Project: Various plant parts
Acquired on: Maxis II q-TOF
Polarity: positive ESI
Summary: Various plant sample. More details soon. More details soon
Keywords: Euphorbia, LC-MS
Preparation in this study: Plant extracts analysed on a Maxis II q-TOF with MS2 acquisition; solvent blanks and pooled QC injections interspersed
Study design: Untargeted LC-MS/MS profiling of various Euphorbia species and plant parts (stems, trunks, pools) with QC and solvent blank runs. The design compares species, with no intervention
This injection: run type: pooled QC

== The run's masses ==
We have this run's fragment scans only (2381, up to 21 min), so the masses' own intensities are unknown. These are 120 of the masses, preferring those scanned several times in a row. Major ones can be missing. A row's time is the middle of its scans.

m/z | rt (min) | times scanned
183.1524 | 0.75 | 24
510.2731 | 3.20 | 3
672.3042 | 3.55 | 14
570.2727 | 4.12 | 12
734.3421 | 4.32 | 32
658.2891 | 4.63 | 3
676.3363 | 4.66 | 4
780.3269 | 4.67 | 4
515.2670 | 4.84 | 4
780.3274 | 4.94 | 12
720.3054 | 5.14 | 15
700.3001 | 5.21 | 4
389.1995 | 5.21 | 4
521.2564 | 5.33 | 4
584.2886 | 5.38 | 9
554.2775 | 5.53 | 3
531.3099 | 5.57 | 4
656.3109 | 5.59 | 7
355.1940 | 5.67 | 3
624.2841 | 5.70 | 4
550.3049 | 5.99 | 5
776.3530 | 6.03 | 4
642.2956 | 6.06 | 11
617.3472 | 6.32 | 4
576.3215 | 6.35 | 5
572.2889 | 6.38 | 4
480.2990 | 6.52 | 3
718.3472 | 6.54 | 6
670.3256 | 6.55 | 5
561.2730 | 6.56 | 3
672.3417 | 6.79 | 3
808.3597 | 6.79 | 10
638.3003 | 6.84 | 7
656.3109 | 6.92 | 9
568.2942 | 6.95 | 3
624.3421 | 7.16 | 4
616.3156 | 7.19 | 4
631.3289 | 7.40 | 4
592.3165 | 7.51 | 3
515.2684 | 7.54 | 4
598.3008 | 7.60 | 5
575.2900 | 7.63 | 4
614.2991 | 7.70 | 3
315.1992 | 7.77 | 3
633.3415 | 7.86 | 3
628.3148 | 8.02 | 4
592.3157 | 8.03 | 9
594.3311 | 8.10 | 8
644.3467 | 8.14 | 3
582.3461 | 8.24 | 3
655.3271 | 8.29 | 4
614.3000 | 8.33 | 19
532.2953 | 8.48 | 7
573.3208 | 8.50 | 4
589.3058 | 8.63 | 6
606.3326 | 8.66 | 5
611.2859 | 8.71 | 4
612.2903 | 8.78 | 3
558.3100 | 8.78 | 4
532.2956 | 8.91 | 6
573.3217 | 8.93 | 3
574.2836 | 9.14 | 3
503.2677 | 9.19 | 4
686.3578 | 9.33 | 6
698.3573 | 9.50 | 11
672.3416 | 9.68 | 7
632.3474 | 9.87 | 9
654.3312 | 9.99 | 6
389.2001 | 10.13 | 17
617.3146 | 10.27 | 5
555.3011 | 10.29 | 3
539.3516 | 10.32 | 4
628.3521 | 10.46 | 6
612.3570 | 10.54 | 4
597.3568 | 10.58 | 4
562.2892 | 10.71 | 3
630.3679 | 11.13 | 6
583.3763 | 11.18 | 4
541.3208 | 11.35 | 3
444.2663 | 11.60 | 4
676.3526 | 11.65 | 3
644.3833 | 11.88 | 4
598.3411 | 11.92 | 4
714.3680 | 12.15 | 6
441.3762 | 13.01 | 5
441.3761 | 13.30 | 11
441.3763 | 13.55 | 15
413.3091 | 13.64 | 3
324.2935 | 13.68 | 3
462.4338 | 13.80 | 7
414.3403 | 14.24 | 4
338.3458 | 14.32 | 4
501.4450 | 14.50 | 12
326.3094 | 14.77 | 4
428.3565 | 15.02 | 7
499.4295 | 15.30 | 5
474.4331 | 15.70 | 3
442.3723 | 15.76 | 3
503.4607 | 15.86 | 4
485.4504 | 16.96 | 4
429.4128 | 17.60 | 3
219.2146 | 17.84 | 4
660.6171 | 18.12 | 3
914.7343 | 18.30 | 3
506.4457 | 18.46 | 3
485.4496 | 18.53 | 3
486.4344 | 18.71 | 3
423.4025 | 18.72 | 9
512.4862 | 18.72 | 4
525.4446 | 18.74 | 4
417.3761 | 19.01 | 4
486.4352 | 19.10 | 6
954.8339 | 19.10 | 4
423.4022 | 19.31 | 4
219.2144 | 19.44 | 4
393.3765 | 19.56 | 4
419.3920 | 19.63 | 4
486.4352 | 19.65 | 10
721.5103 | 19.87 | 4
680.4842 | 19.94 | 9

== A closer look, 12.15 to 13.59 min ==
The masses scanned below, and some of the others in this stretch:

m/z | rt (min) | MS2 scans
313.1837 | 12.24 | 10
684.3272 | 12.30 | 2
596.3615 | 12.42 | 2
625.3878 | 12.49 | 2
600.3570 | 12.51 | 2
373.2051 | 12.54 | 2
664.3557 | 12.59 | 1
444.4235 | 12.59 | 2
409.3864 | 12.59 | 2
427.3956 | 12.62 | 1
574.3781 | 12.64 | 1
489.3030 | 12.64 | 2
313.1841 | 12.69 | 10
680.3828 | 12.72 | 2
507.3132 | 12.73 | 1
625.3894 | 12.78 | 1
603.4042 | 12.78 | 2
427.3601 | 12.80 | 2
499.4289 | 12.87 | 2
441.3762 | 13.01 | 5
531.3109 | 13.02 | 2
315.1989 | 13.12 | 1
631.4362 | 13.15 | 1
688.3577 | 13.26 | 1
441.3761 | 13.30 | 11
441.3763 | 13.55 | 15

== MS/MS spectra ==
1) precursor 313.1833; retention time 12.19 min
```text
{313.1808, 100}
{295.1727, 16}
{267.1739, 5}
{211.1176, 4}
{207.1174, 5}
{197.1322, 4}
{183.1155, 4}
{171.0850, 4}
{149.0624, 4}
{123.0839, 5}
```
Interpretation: The ion is C20H25O3+. This scan alone may not settle the call.

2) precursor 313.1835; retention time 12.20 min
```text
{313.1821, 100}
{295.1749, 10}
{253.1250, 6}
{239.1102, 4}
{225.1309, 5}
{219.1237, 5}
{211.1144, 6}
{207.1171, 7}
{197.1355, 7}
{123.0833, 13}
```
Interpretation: Ion formula probably C20H25O3+. This scan alone may not settle the call.

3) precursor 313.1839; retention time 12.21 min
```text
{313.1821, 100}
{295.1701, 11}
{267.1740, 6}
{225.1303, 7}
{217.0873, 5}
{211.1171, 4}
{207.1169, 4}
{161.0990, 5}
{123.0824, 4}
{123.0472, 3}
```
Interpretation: No formula scored well. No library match.

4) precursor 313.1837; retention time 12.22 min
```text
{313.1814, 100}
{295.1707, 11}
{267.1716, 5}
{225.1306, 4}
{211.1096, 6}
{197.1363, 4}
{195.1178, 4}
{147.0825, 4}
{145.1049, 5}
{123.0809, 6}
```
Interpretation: Ion formula probably C20H25O3+. This scan alone may not settle the call. Estimated probability 0.83.
Assigned peaks:
  123.0809 C8H11O+ (loss of C12H14O2)
  195.1178 C15H15+ (loss of C5H10O3)
  211.1096 C15H15O+ (loss of C5H10O2)
  267.1716 C19H23O+ (loss of CH2O2)
  295.1707 C20H23O2+ (loss of H2O)
  313.1814 precursor

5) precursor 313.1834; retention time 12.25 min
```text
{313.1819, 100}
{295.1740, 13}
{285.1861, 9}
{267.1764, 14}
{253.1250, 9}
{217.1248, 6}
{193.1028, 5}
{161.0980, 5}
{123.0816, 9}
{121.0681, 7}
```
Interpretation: Ion formula probably C20H25O3+. This scan alone may not settle the call.

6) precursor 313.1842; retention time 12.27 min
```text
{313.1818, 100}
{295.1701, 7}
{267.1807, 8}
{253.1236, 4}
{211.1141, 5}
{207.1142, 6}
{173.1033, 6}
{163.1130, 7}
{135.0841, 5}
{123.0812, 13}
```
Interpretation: Losses from the precursor: CH2O2 to 267.1807. No formula scored well. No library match.

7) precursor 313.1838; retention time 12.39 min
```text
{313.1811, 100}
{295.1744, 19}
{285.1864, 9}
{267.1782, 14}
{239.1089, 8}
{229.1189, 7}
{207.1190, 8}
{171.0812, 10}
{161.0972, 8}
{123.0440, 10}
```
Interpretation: Losses from the precursor: H2O to 295.1744, CO to 285.1864, CH2O2 to 267.1782. Formula candidates: C17H29O3S+ 0.41; C12H26N4NaO4+ 0.10. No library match.

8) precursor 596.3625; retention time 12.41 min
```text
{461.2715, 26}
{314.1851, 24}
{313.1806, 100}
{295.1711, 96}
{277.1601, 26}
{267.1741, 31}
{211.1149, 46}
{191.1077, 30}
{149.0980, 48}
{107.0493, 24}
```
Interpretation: Ion formula probably C35H50NO7+. Estimated probability 0.75.
Assigned peaks:
  107.0493 C7H7O+
  191.1077 C12H15O2+
  211.1149 C8H19O6+
  267.1741 C19H23O+
  277.1601 C20H21O+
  313.1806 C20H25O3+
  461.2715 C30H37O4+ (loss of C5H13NO3)

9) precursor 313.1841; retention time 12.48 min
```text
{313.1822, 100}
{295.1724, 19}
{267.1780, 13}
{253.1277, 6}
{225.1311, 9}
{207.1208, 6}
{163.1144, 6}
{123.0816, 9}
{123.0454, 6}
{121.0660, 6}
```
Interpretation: Losses from the precursor: H2O to 295.1724, CH2O2 to 267.1780. Formula candidates: C17H29O3S+ 0.82. If C17H29O3S+: assigned ions: 295.1724 C17H27O2S+, 267.1780 C16H27OS+, 253.1277 C14H21O2S+, 225.1311 C13H21OS+, 207.1208 C13H19S+, 163.1144 C8H19OS+, 123.0816 C8H11O+. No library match.

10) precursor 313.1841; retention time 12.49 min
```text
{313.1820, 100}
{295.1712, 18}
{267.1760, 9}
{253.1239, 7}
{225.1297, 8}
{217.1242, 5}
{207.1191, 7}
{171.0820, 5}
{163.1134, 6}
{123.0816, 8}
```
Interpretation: Ion formula probably C20H25O3+. Estimated probability 0.74.
Assigned peaks:
  123.0816 C8H11O+ (loss of C12H14O2)
  163.1134 C11H15O+ (loss of C9H10O2)
  171.0820 C12H11O+ (loss of C8H14O2)
  217.1242 C14H17O2+ (loss of C6H8O)
  253.1239 C17H17O2+ (loss of C3H8O)
  267.1760 C19H23O+ (loss of CH2O2)
  295.1712 C20H23O2+ (loss of H2O)
  313.1820 precursor

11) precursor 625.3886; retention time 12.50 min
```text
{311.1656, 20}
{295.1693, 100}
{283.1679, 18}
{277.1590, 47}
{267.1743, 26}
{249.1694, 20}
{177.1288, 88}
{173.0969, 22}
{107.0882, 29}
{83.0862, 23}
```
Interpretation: Low-mass fragments fit 83.0862 C6H11+. No formula scored well. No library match.

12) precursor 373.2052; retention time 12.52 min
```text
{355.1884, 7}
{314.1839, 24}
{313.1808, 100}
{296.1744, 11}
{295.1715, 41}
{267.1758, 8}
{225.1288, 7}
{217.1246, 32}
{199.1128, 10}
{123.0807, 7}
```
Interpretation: Likely formula C22H28O5 ([M+H]+, ion C22H29O5+). Estimated probability 0.71.
Assigned peaks:
  123.0807 C8H11O+
  199.1128 C14H15O+ (loss of C8H14O4)
  225.1288 C16H17O+ (loss of C6H12O4)
  267.1758 C19H23O+ (loss of C3H6O4)
  295.1715 C20H23O2+ (loss of C2H6O3)
  313.1808 C20H25O3+ (loss of C2H4O2)
  355.1884 C22H27O4+ (loss of H2O)

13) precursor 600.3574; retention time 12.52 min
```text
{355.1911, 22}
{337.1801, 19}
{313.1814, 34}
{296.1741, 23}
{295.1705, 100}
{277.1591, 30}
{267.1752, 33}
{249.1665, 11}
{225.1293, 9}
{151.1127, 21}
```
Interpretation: Likely formula C34H46O8 ([M+NH4]+, ion C34H50NO8+). Estimated probability 0.92. Class: Prenol lipids. This scan alone may not settle the call.
Assigned peaks:
  151.1127 C10H15O+
  225.1293 C16H17O+
  249.1665 C12H25O5+
  267.1752 C19H23O+
  277.1591 C20H21O+
  295.1705 C20H23O2+
  337.1801 C22H25O3+
  355.1911 C22H27O4+

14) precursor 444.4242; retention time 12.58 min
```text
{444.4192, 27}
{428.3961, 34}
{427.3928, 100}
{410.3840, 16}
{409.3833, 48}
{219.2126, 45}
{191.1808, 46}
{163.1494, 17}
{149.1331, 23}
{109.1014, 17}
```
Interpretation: Losses from the precursor: H2O + NH3 to 409.3833. Low-mass fragments fit 163.1494 C12H19+, 149.1331 C11H17+. Formula candidates: C30H54NO+ 0.24. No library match.

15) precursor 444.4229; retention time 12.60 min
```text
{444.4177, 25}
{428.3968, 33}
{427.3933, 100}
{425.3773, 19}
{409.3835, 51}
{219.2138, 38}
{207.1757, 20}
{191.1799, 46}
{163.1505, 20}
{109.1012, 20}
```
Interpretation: Losses from the precursor: NH3 to 427.3933, H2O + NH3 to 409.3835. Formula candidates: C30H54NO+ 0.69. If right, neutral C30H53NO, [M+H]+. If C30H54NO+: fragments: 427.3933 C30H51O+, 409.3835 C30H49+, 207.1757 C14H23O+, 191.1799 C14H23+, 109.1012 C8H13+. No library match.

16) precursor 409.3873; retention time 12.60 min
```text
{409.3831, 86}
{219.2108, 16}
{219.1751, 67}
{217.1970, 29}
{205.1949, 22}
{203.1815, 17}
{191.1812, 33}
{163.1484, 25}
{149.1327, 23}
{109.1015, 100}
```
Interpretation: The ion is C30H49+. Estimated probability 0.97.
Assigned peaks:
  109.1015 C8H13+
  149.1327 C11H17+
  163.1484 C12H19+
  191.1812 C14H23+
  205.1949 C15H25+
  217.1970 C16H25+ (loss of C14H24)
  219.2108 C16H27+ (loss of C14H22)
  409.3831 precursor

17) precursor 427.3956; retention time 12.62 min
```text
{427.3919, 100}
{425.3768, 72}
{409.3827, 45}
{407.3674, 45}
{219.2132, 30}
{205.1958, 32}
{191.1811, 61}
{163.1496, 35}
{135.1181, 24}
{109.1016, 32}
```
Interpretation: The ion is C30H51O+. Estimated probability 1.00. Class: Prenol lipids.
Assigned peaks:
  109.1016 C8H13+
  135.1181 C10H15+
  163.1496 C12H19+
  191.1811 C14H23+
  205.1958 C15H25+
  409.3827 C30H49+ (loss of H2O)
  427.3919 precursor

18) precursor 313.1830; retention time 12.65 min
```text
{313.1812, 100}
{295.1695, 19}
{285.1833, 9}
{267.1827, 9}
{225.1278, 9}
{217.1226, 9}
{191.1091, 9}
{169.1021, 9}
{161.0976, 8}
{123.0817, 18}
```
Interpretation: Ion formula probably C20H25O3+. This scan alone may not settle the call. Estimated probability 0.86.
Assigned peaks:
  123.0817 C8H11O+ (loss of C12H14O2)
  161.0976 C11H13O+ (loss of C9H12O2)
  169.1021 C13H13+ (loss of C7H12O3)
  217.1226 C14H17O2+ (loss of C6H8O)
  225.1278 C16H17O+ (loss of C4H8O2)
  285.1833 C19H25O2+ (loss of CO)
  295.1695 C20H23O2+ (loss of H2O)
  313.1812 precursor

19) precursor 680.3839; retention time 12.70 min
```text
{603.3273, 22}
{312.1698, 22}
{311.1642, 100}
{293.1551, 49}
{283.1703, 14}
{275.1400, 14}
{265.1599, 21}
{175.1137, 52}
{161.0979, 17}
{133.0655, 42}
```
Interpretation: Likely formula C39H50O9 ([M+NH4]+, ion C39H54NO9+). Estimated probability 0.96. Class: Prenol lipids.
Assigned peaks:
  133.0655 C9H9O+
  265.1599 C19H21O+
  275.1400 C20H19O+
  283.1703 C19H23O2+
  293.1551 C20H21O2+
  311.1642 C20H23O3+
  603.3273 C37H47O7+ (loss of C2H7NO2)

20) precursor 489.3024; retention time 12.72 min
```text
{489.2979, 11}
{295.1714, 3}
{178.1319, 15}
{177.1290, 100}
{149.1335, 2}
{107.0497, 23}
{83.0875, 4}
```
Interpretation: Ion formula probably C32H41O4+. Another ion of the same compound would help confirm this. Estimated probability 0.80.
Assigned peaks:
  107.0497 C7H7O+
  177.1290 C12H17O+
  489.2979 precursor

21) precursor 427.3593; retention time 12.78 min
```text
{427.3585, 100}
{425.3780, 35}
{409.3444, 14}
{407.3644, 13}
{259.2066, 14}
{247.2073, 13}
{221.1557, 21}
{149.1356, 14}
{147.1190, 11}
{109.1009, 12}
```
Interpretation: Likely formula C29H46O2 ([M+H]+, ion C29H47O2+). Estimated probability 0.80.
Assigned peaks:
  109.1009 C8H13+
  221.1557 C14H21O2+
  247.2073 C17H27O+ (loss of C12H20O)
  259.2066 C18H27O+ (loss of C11H20O)
  409.3444 C29H45O+ (loss of H2O)
  427.3585 precursor

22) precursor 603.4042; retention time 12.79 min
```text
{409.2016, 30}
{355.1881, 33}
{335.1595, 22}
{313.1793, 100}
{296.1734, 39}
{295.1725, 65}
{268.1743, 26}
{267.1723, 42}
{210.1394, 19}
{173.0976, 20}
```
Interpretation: Ion formula probably C34H55N2O7+. Another ion of the same compound would help confirm this. Estimated probability 0.85.
Assigned peaks:
  173.0976 C12H13O+
  268.1743 C11H26NO6+
  295.1725 C13H27O7+
  313.1793 C20H25O3+
  335.1595 C17H23N2O5+

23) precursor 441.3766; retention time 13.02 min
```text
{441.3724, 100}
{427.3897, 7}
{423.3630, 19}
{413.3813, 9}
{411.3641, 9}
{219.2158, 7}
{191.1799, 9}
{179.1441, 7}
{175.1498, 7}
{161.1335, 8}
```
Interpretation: The ion is C30H49O2+. Estimated probability 1.00. Class: Prenol lipids.
Assigned peaks:
  161.1335 C12H17+
  175.1498 C13H19+
  179.1441 C12H19O+
  191.1799 C14H23+
  411.3641 C29H47O+ (loss of CH2O)
  413.3813 C29H49O+ (loss of CO)
  423.3630 C30H47O+ (loss of H2O)
  441.3724 precursor

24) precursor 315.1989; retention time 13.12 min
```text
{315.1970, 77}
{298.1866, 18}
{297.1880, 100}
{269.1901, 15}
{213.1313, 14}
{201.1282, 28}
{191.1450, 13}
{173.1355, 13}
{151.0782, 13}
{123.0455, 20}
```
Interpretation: The ion is C20H27O3+.

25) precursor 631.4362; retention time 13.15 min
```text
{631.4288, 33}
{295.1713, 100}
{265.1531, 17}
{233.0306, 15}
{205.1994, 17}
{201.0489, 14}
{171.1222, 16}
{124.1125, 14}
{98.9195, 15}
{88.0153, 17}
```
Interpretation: Ion formula probably C35H59N4O6+. Another ion of the same compound would help confirm this. Estimated probability 0.51.
Assigned peaks:
  124.1125 C8H14N+
  171.1222 C7H15N4O+
  201.0489 C7H9N2O5+
  233.0306 C9H5N4O4+
  295.1713 C20H23O2+

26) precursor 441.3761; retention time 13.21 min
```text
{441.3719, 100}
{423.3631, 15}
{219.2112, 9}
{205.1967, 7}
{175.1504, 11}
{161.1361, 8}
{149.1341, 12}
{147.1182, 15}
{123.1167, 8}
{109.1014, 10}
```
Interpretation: The ion is C30H49O2+. Estimated probability 1.00.
Assigned peaks:
  109.1014 C8H13+
  123.1167 C9H15+
  147.1182 C11H15+
  205.1967 C15H25+
  219.2112 C16H27+
  423.3631 C30H47O+ (loss of H2O)
  441.3719 precursor

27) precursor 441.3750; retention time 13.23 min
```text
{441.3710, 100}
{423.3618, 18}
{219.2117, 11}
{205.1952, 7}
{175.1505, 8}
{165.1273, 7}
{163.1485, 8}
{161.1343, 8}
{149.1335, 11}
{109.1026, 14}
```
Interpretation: The ion is C30H49O2+. Estimated probability 1.00.
Assigned peaks:
  109.1026 C8H13+
  149.1335 C11H17+
  163.1485 C12H19+
  165.1273 C11H17O+
  205.1952 C15H25+
  219.2117 C16H27+
  423.3618 C30H47O+ (loss of H2O)
  441.3710 precursor

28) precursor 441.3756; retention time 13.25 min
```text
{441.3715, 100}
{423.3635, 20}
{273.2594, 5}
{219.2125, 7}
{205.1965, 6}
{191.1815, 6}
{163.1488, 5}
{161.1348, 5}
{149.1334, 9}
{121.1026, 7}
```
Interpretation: The ion is C30H49O2+. Estimated probability 1.00.
Assigned peaks:
  121.1026 C9H13+
  149.1334 C11H17+
  163.1488 C12H19+
  205.1965 C15H25+
  219.2125 C16H27+
  273.2594 C20H33+ (loss of C10H16O2)
  423.3635 C30H47O+ (loss of H2O)

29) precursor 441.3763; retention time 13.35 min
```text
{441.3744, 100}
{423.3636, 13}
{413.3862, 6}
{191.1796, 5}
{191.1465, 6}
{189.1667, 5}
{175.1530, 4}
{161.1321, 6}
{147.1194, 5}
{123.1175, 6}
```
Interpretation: The ion is C30H49O2+.

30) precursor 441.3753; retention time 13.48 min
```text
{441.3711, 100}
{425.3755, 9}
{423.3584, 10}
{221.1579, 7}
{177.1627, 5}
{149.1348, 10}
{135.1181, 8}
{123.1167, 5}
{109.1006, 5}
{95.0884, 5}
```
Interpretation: Ion formula probably C30H49O2+.

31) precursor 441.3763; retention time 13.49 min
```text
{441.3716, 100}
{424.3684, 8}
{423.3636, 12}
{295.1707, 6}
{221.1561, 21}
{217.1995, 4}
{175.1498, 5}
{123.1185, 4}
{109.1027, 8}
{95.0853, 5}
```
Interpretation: Likely formula C30H48O2 ([M+H]+, ion C30H49O2+). Estimated probability 0.83.
Assigned peaks:
  95.0853 C7H11+
  109.1027 C8H13+
  123.1185 C9H15+
  175.1498 C13H19+
  423.3636 C30H47O+ (loss of H2O)
  441.3716 precursor

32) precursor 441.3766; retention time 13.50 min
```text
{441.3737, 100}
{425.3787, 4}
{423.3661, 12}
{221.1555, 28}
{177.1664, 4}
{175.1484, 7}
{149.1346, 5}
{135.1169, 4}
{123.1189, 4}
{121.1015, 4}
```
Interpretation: Likely formula C30H48O2 ([M+H]+, ion C30H49O2+). Estimated probability 0.85.
Assigned peaks:
  121.1015 C9H13+
  135.1169 C10H15+
  175.1484 C13H19+
  221.1555 C14H21O2+
  423.3661 C30H47O+ (loss of H2O)
  441.3737 precursor

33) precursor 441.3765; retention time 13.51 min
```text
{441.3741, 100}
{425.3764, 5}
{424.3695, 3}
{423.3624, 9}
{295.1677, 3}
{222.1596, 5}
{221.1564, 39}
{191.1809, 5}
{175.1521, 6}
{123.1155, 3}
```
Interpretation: Ion formula probably C30H49O2+. This scan alone may not settle the call.

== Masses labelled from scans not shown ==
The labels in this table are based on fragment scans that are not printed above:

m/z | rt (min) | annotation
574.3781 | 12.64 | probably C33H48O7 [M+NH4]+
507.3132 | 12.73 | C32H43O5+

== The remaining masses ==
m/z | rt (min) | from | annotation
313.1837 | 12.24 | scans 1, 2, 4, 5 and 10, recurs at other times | probably C20H25O3+ (perhaps background, or a peak's tail)
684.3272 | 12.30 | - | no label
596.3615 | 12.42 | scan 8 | tentatively C35H50NO7+
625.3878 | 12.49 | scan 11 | no label
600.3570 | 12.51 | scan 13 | probably C34H46O8 [M+NH4]+
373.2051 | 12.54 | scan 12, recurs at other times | probably C22H28O5 [M+H]+ (perhaps background, or a peak's tail)
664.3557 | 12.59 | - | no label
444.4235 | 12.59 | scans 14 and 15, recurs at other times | no label (perhaps background, or a peak's tail)
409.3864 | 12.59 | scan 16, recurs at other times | C30H49+ (perhaps background, or a peak's tail)
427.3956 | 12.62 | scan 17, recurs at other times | C30H51O+ (perhaps background, or a peak's tail)
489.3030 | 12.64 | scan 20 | tentatively C32H41O4+
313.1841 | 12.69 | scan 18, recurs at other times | tentatively C20H25O3+ (perhaps background, or a peak's tail)
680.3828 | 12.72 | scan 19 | probably C39H50O9 [M+NH4]+
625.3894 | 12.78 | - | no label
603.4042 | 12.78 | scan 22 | tentatively C34H55N2O7+
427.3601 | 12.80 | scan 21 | probably C29H46O2 [M+H]+
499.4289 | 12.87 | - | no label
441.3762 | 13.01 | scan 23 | C30H49O2+
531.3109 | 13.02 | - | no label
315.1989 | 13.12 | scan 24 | probably C20H27O3+
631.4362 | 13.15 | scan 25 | tentatively C35H59N4O6+
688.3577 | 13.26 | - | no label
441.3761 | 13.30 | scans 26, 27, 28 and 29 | C30H49O2+
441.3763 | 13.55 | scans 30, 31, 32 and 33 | probably C30H48O2 [M+H]+